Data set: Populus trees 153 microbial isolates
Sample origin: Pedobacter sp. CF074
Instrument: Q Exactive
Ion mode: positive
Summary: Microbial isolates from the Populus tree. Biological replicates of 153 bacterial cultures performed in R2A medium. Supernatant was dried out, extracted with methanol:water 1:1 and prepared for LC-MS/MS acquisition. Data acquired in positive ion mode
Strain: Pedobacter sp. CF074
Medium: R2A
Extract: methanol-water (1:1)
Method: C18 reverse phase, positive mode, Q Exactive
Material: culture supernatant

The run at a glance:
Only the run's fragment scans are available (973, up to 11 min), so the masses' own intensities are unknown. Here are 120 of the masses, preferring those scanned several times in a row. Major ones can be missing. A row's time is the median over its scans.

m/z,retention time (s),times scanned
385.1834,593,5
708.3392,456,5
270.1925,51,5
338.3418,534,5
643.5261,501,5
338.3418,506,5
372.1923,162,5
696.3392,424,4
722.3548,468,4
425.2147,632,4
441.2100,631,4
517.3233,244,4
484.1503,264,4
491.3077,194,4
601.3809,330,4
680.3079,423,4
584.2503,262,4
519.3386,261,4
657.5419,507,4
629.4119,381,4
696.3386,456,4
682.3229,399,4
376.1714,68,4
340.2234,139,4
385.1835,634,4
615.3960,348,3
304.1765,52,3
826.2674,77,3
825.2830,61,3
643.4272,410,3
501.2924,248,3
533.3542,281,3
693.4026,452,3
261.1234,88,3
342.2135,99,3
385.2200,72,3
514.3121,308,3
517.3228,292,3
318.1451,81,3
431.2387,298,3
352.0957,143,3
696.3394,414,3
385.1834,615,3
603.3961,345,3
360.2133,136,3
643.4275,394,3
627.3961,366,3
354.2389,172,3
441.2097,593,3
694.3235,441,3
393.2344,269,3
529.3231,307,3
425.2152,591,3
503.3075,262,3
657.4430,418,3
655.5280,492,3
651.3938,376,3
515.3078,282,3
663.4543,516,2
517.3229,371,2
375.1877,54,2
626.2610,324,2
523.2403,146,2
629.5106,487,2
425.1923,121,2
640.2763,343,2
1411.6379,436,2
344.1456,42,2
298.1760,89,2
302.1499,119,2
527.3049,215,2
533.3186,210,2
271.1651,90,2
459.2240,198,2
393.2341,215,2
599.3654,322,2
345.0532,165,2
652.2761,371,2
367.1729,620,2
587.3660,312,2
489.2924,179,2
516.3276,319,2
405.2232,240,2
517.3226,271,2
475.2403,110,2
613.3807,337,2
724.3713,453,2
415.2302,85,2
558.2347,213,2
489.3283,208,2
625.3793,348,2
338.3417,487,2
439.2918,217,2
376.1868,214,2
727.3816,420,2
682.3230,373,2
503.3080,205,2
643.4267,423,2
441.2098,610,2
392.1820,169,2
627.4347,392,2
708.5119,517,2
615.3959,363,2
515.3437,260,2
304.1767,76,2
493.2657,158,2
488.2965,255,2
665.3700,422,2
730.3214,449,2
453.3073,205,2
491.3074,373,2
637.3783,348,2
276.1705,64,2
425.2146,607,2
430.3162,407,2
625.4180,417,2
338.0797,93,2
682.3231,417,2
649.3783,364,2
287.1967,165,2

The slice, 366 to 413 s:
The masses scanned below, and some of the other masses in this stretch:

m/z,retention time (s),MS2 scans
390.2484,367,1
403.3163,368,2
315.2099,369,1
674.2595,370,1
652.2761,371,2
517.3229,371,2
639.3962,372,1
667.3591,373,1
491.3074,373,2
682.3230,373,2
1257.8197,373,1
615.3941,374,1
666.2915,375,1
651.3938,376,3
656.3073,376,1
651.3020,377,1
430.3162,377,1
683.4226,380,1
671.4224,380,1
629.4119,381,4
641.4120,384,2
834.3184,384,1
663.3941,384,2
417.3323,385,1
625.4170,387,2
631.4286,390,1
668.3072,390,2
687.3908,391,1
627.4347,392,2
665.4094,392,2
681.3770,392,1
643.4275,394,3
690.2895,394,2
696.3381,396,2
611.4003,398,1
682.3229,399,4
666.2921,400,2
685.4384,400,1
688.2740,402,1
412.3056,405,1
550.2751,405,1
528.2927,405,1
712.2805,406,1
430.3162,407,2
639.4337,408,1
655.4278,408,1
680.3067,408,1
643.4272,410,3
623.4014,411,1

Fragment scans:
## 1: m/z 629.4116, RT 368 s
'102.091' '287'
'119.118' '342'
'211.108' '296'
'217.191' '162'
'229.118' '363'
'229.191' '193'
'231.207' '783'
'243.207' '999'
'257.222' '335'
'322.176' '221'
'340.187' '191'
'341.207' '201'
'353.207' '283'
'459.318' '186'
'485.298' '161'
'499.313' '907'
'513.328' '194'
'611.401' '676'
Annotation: C31H57N4O9+; most likely C31H56N4O9 as [M+H]+. No structure assigned. (p = 0.97). Likely class: Fatty Acyls.
Peak formulas, by exact mass:
- 102.091 C5H12NO+
- 119.118 C5H15N2O+
- 211.108 C10H15N2O3+
- 217.191 C11H25N2O2+
- 229.118 C10H17N2O4+
- 229.191 C12H25N2O2+
- 231.207 C12H27N2O2+
- 243.207 C13H27N2O2+
- 257.222 C14H29N2O2+
- 322.176 C16H24N3O4+
- 340.187 C16H26N3O5+
- 341.207 C17H29N2O5+
- 353.207 C18H29N2O5+
- 459.318 C22H43N4O6+ (loss of C9H14O3)
- 485.298 C23H41N4O7+ (loss of C8H16O2)
- 499.313 C24H43N4O7+ (loss of C7H14O2)
- 513.328 C25H45N4O7+ (loss of C6H12O2)
- 611.401 C31H55N4O8+ (loss of H2O)

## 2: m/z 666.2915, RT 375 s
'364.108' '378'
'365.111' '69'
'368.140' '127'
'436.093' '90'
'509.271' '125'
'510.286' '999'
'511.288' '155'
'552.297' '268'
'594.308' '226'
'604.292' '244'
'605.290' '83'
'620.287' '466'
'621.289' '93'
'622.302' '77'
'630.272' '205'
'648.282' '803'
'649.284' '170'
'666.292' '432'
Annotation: Best formula C35H41F2N5O4S as [M+H]+; not identified further.
Peak formulas, by exact mass:
- 436.093 C23H16F2N3O2S+
- 604.292 C34H40F2N5OS+ (loss of CH2O3)
- 620.287 C34H40F2N5O2S+ (loss of CH2O2)
- 622.302 C34H42F2N5O2S+ (loss of CO2)
- 630.272 C35H38F2N5O2S+ (loss of 2 H2O)
- 648.282 C35H40F2N5O3S+ (loss of H2O)
- 666.292 C35H42F2N5O4S+ (precursor)

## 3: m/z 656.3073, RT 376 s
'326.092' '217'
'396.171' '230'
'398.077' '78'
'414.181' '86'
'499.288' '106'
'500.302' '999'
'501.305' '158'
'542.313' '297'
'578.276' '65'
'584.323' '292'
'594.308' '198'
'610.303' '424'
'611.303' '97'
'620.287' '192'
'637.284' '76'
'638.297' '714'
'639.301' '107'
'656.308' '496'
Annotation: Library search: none. No formula scored well. Neutral losses: H2O to 638.297, 2 H2O to 620.287, CH2O2 to 610.303.

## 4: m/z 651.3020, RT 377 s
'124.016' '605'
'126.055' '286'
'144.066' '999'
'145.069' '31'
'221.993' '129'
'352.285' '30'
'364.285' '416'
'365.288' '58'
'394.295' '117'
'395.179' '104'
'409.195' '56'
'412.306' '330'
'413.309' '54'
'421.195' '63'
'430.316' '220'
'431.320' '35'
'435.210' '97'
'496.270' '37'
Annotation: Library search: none. No formula scored well. Low-mass fragments fit 144.066 C6H10NO3+, 126.055 C6H8NO2+.

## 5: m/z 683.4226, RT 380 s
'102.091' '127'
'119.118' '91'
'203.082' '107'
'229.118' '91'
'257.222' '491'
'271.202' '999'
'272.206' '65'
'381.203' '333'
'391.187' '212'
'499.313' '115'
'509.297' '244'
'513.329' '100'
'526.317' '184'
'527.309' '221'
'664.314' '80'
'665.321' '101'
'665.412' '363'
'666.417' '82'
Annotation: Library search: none. Ranked ion formulas (unconfirmed): C34H59N4O10+ 0.62. Top candidate: [M+H]+ of C34H58N4O10. If C34H59N4O10+: assigned product ions: 665.412 C34H57N4O9+, 526.317 C31H44NO6+, 513.329 C25H45N4O7+, 509.297 C25H41N4O7+, 499.313 C24H43N4O7+, 391.187 C20H27N2O6+, 381.203 C19H29N2O6+, 271.202 C14H27N2O3+, 257.222 C14H29N2O2+, 229.118 C10H17N2O4+, 203.082 C11H11N2O2+, 119.118 C5H15N2O+, 102.091 C5H12NO+. Neutral losses: H2O to 665.412.

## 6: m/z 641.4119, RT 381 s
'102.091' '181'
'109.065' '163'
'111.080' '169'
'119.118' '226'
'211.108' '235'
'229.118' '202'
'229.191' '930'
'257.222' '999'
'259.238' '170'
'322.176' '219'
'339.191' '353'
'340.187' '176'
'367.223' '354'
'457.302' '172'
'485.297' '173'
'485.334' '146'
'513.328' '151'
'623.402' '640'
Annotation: C32H57N4O9+; most likely C32H56N4O9 as [M+H]+. No structure assigned. (p = 0.98). Likely class: Fatty Acyls.
Peak formulas, by exact mass:
- 102.091 C5H12NO+
- 109.065 C7H9O+
- 111.080 C7H11O+
- 119.118 C5H15N2O+
- 211.108 C10H15N2O3+
- 229.118 C10H17N2O4+
- 229.191 C12H25N2O2+
- 257.222 C14H29N2O2+
- 259.238 C14H31N2O2+
- 322.176 C16H24N3O4+
- 339.191 C17H27N2O5+
- 340.187 C16H26N3O5+
- 367.223 C19H31N2O5+
- 457.302 C22H41N4O6+ (loss of C10H16O3)
- 485.297 C23H41N4O7+ (loss of C9H16O2)
- 485.334 C24H45N4O6+ (loss of C8H12O3)
- 513.328 C25H45N4O7+ (loss of C7H12O2)
- 623.402 C32H55N4O8+ (loss of H2O)

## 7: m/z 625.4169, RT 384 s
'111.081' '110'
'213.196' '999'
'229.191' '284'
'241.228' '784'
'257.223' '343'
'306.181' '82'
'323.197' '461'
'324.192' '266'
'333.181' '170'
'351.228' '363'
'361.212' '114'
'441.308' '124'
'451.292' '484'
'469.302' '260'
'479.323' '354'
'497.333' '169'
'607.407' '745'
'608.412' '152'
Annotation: C32H57N4O8+; most likely C32H56N4O8 as [M+H]+. No structure assigned. (p = 0.85).
Peak formulas, by exact mass:
- 111.081 C7H11O+
- 213.196 C12H25N2O+
- 229.191 C12H25N2O2+
- 241.228 C14H29N2O+
- 257.223 C14H29N2O2+
- 306.181 C16H24N3O3+
- 323.197 C17H27N2O4+
- 324.192 C16H26N3O4+
- 333.181 C18H25N2O4+
- 351.228 C19H31N2O4+
- 361.212 C20H29N2O4+
- 441.308 C22H41N4O5+ (loss of C10H16O3)
- 451.292 C23H39N4O5+ (loss of C9H18O3)
- 469.302 C23H41N4O6+ (loss of C9H16O2)
- 479.323 C25H43N4O5+ (loss of C7H14O3)
- 497.333 C25H45N4O6+ (loss of C7H12O2)
- 607.407 C32H55N4O7+ (loss of H2O)

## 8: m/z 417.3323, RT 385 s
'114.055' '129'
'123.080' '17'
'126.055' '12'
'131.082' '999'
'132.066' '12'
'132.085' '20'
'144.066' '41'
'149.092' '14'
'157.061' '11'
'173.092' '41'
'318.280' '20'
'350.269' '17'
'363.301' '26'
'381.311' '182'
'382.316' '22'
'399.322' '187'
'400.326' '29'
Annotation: C22H45N2O5+; most likely C22H44N2O5 as [M+H]+. No structure assigned. (p = 0.98). Likely class: Carboxylic acids and derivatives.
Peak formulas, by exact mass:
- 114.055 C5H8NO2+
- 131.082 C5H11N2O2+
- 144.066 C6H10NO3+
- 173.092 C7H13N2O3+
- 381.311 C22H41N2O3+ (loss of 2 H2O)
- 399.322 C22H43N2O4+ (loss of H2O)

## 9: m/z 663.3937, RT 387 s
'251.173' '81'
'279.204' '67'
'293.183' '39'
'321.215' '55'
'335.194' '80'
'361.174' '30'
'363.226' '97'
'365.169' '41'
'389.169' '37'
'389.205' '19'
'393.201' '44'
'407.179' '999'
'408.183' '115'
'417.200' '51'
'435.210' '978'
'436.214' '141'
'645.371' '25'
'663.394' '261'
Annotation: Appears at about the same time as scan 6, and together they fit one molecule, C32H56N4O9, as [M+H]+ there and [M+Na]+ here. That would make the ion C32H56N4NaO9+.
Peak formulas, by exact mass:
- 251.173 C12H24N2NaO2+
- 279.204 C14H28N2NaO2+
- 321.215 C16H30N2NaO3+
- 335.194 C16H28N2NaO4+
- 363.226 C18H32N2NaO4+
- 365.169 C16H26N2NaO6+
- 407.179 C18H28N2NaO7+
- 417.200 C20H30N2NaO6+
- 435.210 C20H32N2NaO7+
- 663.394 C32H56N4NaO9+ (precursor)

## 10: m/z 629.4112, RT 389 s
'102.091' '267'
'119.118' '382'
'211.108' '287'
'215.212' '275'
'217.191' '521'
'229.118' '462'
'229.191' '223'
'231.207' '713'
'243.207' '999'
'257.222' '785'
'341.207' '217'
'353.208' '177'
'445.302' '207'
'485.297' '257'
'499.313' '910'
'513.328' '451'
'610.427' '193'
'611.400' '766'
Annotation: C31H57N4O9+; most likely C31H56N4O9 as [M+H]+. No structure assigned. (p = 0.97). Likely class: Fatty Acyls.
Peak formulas, by exact mass:
- 102.091 C5H12NO+
- 119.118 C5H15N2O+
- 211.108 C10H15N2O3+
- 215.212 C12H27N2O+
- 217.191 C11H25N2O2+
- 229.118 C10H17N2O4+
- 229.191 C12H25N2O2+
- 231.207 C12H27N2O2+
- 243.207 C13H27N2O2+
- 257.222 C14H29N2O2+
- 341.207 C17H29N2O5+
- 353.208 C18H29N2O5+
- 445.302 C21H41N4O6+ (loss of C10H16O3)
- 485.297 C23H41N4O7+ (loss of C8H16O2)
- 499.313 C24H43N4O7+ (loss of C7H14O2)
- 513.328 C25H45N4O7+ (loss of C6H12O2)
- 611.400 C31H55N4O8+ (loss of H2O)

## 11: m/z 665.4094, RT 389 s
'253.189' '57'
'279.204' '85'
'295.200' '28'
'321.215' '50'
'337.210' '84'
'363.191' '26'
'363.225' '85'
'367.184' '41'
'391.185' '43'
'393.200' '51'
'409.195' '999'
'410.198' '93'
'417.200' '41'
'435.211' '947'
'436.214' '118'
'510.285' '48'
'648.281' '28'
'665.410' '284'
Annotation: C32H58N4NaO9+; most likely C32H58N4O9 as [M+Na]+. No structure assigned. (p = 0.90). Likely class: Fatty Acyls. This ion alone may not settle the call.
Peak formulas, by exact mass:
- 253.189 C12H26N2NaO2+
- 279.204 C14H28N2NaO2+
- 321.215 C16H30N2NaO3+
- 337.210 C16H30N2NaO4+
- 363.225 C18H32N2NaO4+
- 367.184 C16H28N2NaO6+
- 391.185 C18H28N2NaO6+
- 393.200 C18H30N2NaO6+
- 409.195 C18H30N2NaO7+
- 417.200 C20H30N2NaO6+
- 435.211 C20H32N2NaO7+
- 665.410 C32H58N4NaO9+ (precursor)

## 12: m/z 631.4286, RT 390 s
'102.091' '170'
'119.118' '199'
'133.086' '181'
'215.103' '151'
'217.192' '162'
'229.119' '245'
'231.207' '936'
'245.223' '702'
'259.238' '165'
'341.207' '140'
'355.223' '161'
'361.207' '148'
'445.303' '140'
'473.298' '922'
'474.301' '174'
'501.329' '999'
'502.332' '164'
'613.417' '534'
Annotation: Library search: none. Ranked ion formulas (unconfirmed): C31H59N4O9+ 0.44. Neutral losses: H2O to 613.417. Low-mass fragments fit 133.086 C6H13O3+, 119.118 C5H15N2O+, 102.091 C5H12NO+. Possible markers: 133.086 (polyethylene glycol unit).

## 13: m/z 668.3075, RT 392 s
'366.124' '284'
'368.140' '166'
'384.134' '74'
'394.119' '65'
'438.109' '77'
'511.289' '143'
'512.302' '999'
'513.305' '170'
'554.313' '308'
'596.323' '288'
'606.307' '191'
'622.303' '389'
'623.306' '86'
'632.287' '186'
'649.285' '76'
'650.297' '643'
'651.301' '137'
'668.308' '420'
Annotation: Ion C36H45F2N3O5P+; neutral C36H44F2N3O5P, RDBE 16; structure open.
Peak formulas, by exact mass:
- 622.303 C35H43F2N3O3P+ (loss of CH2O2)
- 632.287 C36H41F2N3O3P+ (loss of 2 H2O)
- 650.297 C36H43F2N3O4P+ (loss of H2O)
- 668.308 C36H45F2N3O5P+ (precursor)

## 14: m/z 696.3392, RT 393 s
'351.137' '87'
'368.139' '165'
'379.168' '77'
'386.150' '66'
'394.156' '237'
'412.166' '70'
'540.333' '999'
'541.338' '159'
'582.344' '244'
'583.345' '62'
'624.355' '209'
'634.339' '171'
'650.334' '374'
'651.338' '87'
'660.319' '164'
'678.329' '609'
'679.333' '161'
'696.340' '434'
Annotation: Ion C40H47FN5O3S+; neutral C40H46FN5O3S, RDBE 20; structure open.
Peak formulas, by exact mass:
- 351.137 C25H19O2+
- 379.168 C27H23O2+
- 386.150 C23H20N3O3+
- 412.166 C25H22N3O3+
- 582.344 C35H44N5O3+ (loss of C5H3FS)
- 624.355 C38H47FN5S+ (loss of C2O3)
- 634.339 C39H45FN5S+ (loss of CH2O3)
- 650.334 C39H45FN5OS+ (loss of CH2O2)
- 660.319 C40H43FN5OS+ (loss of 2 H2O)
- 678.329 C40H45FN5O2S+ (loss of H2O)
- 696.340 C40H47FN5O3S+ (precursor)

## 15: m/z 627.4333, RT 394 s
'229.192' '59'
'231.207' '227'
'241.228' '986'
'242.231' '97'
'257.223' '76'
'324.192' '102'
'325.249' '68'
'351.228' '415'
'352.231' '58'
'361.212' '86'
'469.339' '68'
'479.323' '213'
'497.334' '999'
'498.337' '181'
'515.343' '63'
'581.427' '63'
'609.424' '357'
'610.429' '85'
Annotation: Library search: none. Ranked ion formulas (unconfirmed): C32H59N4O8+ 0.66. Top candidate: [M+H]+ of C32H58N4O8. If C32H59N4O8+: assigned ions: 609.424 C32H57N4O7+, 581.427 C31H57N4O6+, 515.343 C25H47N4O7+, 497.334 C25H45N4O6+, 479.323 C25H43N4O5+, 469.339 C24H45N4O5+, 351.228 C19H31N2O4+, 325.249 C18H33N2O3+, 324.192 C16H26N3O4+, 257.223 C14H29N2O2+, 241.228 C14H29N2O+, 231.207 C12H27N2O2+, 229.192 C12H25N2O2+. Neutral losses: H2O to 609.424.

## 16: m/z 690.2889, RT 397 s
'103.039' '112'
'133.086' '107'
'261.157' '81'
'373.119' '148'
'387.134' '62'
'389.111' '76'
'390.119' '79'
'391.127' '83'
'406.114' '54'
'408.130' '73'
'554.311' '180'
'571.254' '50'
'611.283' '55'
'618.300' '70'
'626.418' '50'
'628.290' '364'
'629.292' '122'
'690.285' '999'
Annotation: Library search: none. No formula scored well. Low-mass fragments fit 133.086 C6H13O3+, 103.039 C4H7O3+. Possible markers: 133.086 (polyethylene glycol unit).

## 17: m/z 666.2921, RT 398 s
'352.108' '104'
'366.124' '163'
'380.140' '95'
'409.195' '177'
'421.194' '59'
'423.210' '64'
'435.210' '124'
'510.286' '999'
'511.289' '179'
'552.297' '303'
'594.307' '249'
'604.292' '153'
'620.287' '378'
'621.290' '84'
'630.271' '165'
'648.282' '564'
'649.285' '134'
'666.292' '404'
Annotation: Formula C35H41F2N5O4S ([M+H]+), rings plus double bonds: 17. No structure assigned.
Peak formulas, by exact mass:
- 604.292 C34H40F2N5OS+ (loss of CH2O3)
- 620.287 C34H40F2N5O2S+ (loss of CH2O2)
- 630.271 C35H38F2N5O2S+ (loss of 2 H2O)
- 648.282 C35H40F2N5O3S+ (loss of H2O)
- 666.292 C35H42F2N5O4S+ (precursor)

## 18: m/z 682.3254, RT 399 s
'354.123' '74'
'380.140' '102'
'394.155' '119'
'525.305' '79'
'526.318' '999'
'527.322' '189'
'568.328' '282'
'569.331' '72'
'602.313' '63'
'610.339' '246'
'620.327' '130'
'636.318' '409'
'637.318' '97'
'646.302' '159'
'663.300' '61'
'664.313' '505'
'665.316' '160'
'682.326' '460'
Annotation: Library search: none. No formula scored well. Neutral losses: H2O to 664.313, 2 H2O to 646.302.

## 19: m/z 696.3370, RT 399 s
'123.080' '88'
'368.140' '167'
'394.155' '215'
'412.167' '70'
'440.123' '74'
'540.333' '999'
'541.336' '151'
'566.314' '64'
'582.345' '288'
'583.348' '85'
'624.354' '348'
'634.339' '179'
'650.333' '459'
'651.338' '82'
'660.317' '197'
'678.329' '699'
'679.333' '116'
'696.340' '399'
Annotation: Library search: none. No formula scored well. Neutral losses: 2 H2O to 660.317, CH2O2 to 650.333. Low-mass fragments fit 123.080 C8H11O+.

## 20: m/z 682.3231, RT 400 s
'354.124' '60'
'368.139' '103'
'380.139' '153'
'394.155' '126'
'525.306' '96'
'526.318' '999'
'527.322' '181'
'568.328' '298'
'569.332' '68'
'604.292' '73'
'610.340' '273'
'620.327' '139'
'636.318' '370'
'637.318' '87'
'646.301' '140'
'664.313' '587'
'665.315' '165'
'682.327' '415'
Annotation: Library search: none. No formula scored well. Neutral losses: H2O to 664.313, 2 H2O to 646.301, CH2O2 to 636.318.

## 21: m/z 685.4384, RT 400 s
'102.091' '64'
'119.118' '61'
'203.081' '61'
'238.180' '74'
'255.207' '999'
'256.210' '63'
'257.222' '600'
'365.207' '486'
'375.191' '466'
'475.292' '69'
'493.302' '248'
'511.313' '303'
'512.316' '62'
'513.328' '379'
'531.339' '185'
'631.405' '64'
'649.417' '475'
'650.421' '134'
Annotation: C34H61N4O10+; most likely C34H60N4O10 as [M+H]+. No structure assigned. (p = 0.98).
Peak formulas, by exact mass:
- 102.091 C5H12NO+
- 119.118 C5H15N2O+
- 203.081 C11H11N2O2+
- 238.180 C14H24NO2+
- 255.207 C14H27N2O2+
- 257.222 C14H29N2O2+
- 365.207 C19H29N2O5+
- 375.191 C20H27N2O5+
- 511.313 C25H43N4O7+ (loss of C9H18O3)
- 513.328 C25H45N4O7+ (loss of C9H16O3)
- 531.339 C25H47N4O8+ (loss of C9H14O2)
- 631.405 C34H55N4O7+ (loss of 3 H2O)
- 649.417 C34H57N4O8+ (loss of 2 H2O)

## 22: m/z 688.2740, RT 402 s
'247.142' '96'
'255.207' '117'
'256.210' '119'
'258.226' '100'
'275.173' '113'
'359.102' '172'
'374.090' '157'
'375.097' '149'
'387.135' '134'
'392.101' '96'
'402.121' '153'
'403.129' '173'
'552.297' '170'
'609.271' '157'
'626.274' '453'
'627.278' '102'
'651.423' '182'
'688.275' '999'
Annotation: Appears at about the same time as scan 17, and together they fit one molecule, C35H41F2N5O4S, as [M+H]+ there and [M+Na]+ here. Without that clue: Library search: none. No formula scored well.

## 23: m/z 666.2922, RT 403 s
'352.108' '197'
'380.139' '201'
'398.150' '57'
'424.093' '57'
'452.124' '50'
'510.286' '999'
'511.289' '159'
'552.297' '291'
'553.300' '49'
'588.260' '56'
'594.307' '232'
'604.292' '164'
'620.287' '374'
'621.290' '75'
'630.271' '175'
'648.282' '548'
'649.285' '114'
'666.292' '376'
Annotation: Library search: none. No formula scored well. Neutral losses: H2O to 648.282, 2 H2O to 630.271, CH2O2 to 620.287.

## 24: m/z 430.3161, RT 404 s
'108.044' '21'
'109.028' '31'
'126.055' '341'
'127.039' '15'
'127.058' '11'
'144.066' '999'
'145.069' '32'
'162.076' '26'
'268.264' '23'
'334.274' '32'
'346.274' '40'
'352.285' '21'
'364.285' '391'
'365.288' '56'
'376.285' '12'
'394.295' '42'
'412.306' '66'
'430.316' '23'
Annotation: Composition C23H44NO6+; not identified further. (p = 1.00).
Peak formulas, by exact mass:
- 126.055 C6H8NO2+
- 144.066 C6H10NO3+
- 346.274 C22H36NO2+
- 364.285 C22H38NO3+
- 394.295 C23H40NO4+ (loss of 2 H2O)
- 412.306 C23H42NO5+ (loss of H2O)
- 430.316 C23H44NO6+ (precursor)

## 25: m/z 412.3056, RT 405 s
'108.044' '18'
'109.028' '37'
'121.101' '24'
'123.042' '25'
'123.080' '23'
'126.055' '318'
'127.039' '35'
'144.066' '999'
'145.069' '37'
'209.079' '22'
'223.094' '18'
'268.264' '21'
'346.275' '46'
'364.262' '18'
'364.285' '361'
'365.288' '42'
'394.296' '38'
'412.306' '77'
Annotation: Composition C23H42NO5+; not identified further. (p = 0.99). Likely class: Organooxygen compounds.
Peak formulas, by exact mass:
- 126.055 C6H8NO2+
- 144.066 C6H10NO3+
- 346.275 C22H36NO2+
- 364.285 C22H38NO3+ (loss of CH4O2)
- 412.306 C23H42NO5+ (precursor)

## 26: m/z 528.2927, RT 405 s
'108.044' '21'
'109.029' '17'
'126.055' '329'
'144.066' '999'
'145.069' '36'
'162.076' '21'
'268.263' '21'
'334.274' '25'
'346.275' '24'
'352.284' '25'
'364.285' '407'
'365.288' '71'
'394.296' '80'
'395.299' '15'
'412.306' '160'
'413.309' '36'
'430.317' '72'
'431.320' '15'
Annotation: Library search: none. No formula scored well. Low-mass fragments fit 144.066 C6H10NO3+, 126.055 C6H8NO2+.

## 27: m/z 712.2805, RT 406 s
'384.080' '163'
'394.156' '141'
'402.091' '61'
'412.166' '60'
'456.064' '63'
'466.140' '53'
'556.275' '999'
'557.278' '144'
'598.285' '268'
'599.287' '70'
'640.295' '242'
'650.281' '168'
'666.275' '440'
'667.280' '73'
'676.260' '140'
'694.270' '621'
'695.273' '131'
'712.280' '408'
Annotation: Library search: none. No formula scored well. Neutral losses: H2O to 694.270, 2 H2O to 676.260, CH2O2 to 666.275.

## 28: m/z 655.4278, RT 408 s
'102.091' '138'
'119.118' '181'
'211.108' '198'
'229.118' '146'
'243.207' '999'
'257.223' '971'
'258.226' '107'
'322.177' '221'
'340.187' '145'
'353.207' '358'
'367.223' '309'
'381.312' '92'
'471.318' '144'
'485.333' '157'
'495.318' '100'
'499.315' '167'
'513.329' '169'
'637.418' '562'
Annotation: C33H59N4O9+; most likely C33H58N4O9 as [M+H]+. No structure assigned. (p = 0.98). Likely class: Fatty Acyls.
Peak formulas, by exact mass:
- 102.091 C5H12NO+
- 119.118 C5H15N2O+
- 211.108 C10H15N2O3+
- 229.118 C10H17N2O4+
- 243.207 C13H27N2O2+
- 257.223 C14H29N2O2+
- 322.177 C16H24N3O4+
- 340.187 C16H26N3O5+
- 353.207 C18H29N2O5+
- 367.223 C19H31N2O5+
- 381.312 C22H41N2O3+
- 471.318 C23H43N4O6+ (loss of C10H16O3)
- 485.333 C24H45N4O6+ (loss of C9H14O3)
- 495.318 C25H43N4O6+ (loss of C8H16O3)
- 513.329 C25H45N4O7+ (loss of C8H14O2)
- 637.418 C33H57N4O8+ (loss of H2O)

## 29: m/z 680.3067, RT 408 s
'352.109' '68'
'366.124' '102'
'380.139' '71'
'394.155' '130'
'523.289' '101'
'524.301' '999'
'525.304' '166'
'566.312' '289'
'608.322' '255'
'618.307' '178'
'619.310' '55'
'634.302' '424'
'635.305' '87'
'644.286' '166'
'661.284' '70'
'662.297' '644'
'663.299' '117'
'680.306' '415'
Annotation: Formula C37H44F2N3O5P ([M+H]+), rings plus double bonds: 17. No structure assigned.
Peak formulas, by exact mass:
- 634.302 C36H43F2N3O3P+ (loss of CH2O2)
- 644.286 C37H41F2N3O3P+ (loss of 2 H2O)
- 662.297 C37H43F2N3O4P+ (loss of H2O)
- 680.306 C37H45F2N3O5P+ (precursor)

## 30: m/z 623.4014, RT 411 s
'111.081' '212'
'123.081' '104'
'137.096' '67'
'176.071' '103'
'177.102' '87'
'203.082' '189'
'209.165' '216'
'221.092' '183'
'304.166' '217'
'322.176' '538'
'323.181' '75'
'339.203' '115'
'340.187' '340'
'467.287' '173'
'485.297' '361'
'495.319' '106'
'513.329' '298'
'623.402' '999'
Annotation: Best ion formula, uncertain: C32H55N4O8+. (p = 0.56).
Peak formulas, by exact mass:
- 111.081 C7H11O+
- 123.081 C8H11O+
- 137.096 C9H13O+
- 176.071 C10H10NO2+
- 177.102 C10H13N2O+
- 203.082 C11H11N2O2+
- 209.165 C12H21N2O+
- 221.092 C11H13N2O3+
- 304.166 C16H22N3O3+
- 322.176 C16H24N3O4+
- 339.203 C16H27N4O4+
- 340.187 C16H26N3O5+
- 467.287 C23H39N4O6+ (loss of C9H16O2)
- 485.297 C23H41N4O7+ (loss of C9H14O)
- 495.319 C25H43N4O6+ (loss of C7H12O2)
- 513.329 C25H45N4O7+ (loss of C7H10O)
- 623.402 C32H55N4O8+ (precursor)

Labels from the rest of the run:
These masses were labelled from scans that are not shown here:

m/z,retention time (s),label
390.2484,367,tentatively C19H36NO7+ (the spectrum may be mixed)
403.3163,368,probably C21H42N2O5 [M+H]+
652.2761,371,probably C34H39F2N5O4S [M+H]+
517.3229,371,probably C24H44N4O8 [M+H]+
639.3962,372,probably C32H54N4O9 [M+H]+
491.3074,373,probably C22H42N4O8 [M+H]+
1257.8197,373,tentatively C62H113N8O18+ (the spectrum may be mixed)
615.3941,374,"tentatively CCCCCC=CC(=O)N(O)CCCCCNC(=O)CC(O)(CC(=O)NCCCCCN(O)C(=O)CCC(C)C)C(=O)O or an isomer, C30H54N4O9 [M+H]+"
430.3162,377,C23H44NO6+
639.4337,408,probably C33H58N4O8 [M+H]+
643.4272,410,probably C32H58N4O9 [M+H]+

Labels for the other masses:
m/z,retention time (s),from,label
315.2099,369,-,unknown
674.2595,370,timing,probably [M+Na]+ of the molecule that gives 652.2761 (C34H39F2N5O4S)
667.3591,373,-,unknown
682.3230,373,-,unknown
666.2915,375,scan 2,probably C35H41F2N5O4S [M+H]+
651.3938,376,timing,probably [M+Na]+ of the molecule that gives 629.4119 (C31H56N4O9)
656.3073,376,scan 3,unknown
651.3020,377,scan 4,unknown
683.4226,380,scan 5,unknown
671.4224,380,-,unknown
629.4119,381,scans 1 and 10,probably C31H56N4O9 [M+H]+
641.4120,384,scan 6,probably C32H56N4O9 [M+H]+
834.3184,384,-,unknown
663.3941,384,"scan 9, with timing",probably [M+Na]+ of the molecule that gives 641.4120 (C32H56N4O9)
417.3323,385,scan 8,probably C22H44N2O5 [M+H]+
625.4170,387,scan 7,probably C32H56N4O8 [M+H]+
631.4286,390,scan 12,unknown
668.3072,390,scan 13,C36H45F2N3O5P+
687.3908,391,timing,probably [M+2Na-H]+ of the molecule that gives 665.4094 (C32H58N4O9)
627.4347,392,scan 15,unknown
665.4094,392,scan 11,probably C32H58N4O9 [M+Na]+
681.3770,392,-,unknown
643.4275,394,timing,probably [M+H]+ of the molecule that gives 665.4094 (C32H58N4O9)
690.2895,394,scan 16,unknown
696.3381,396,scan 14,C40H47FN5O3S+
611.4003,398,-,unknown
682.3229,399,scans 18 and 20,unknown
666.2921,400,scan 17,probably C35H41F2N5O4S [M+H]+
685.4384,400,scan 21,probably C34H60N4O10 [M+H]+
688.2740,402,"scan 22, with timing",probably [M+Na]+ of the molecule that gives 666.2921 (C35H41F2N5O4S)
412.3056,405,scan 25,C23H42NO5+
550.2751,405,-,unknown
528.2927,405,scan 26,unknown
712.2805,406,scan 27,unknown
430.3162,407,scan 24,C23H44NO6+
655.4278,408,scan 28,probably C33H58N4O9 [M+H]+
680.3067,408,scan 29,probably C37H44F2N3O5P [M+H]+
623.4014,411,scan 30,tentatively C32H55N4O8+

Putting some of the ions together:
- At 371 s, 2 masses probably come from one molecule, C34H39F2N5O4S: 652.2761 [M+H]+ and 674.2595 [M+Na]+.
- At 381 s, 2 masses probably come from one molecule, C31H56N4O9: 629.4119 [M+H]+ and 651.3938 [M+Na]+.
- At 384 s, 2 masses probably come from one molecule, C32H56N4O9: 641.4120 [M+H]+ and 663.3941 [M+Na]+.
- At 392 s, 3 masses probably come from one molecule, C32H58N4O9: 665.4094 [M+Na]+, 643.4275 [M+H]+ and 687.3908 [M+2Na-H]+.
- At 400 s, 2 masses probably come from one molecule, C35H41F2N5O4S: 666.2921 [M+H]+ and 688.2740 [M+Na]+.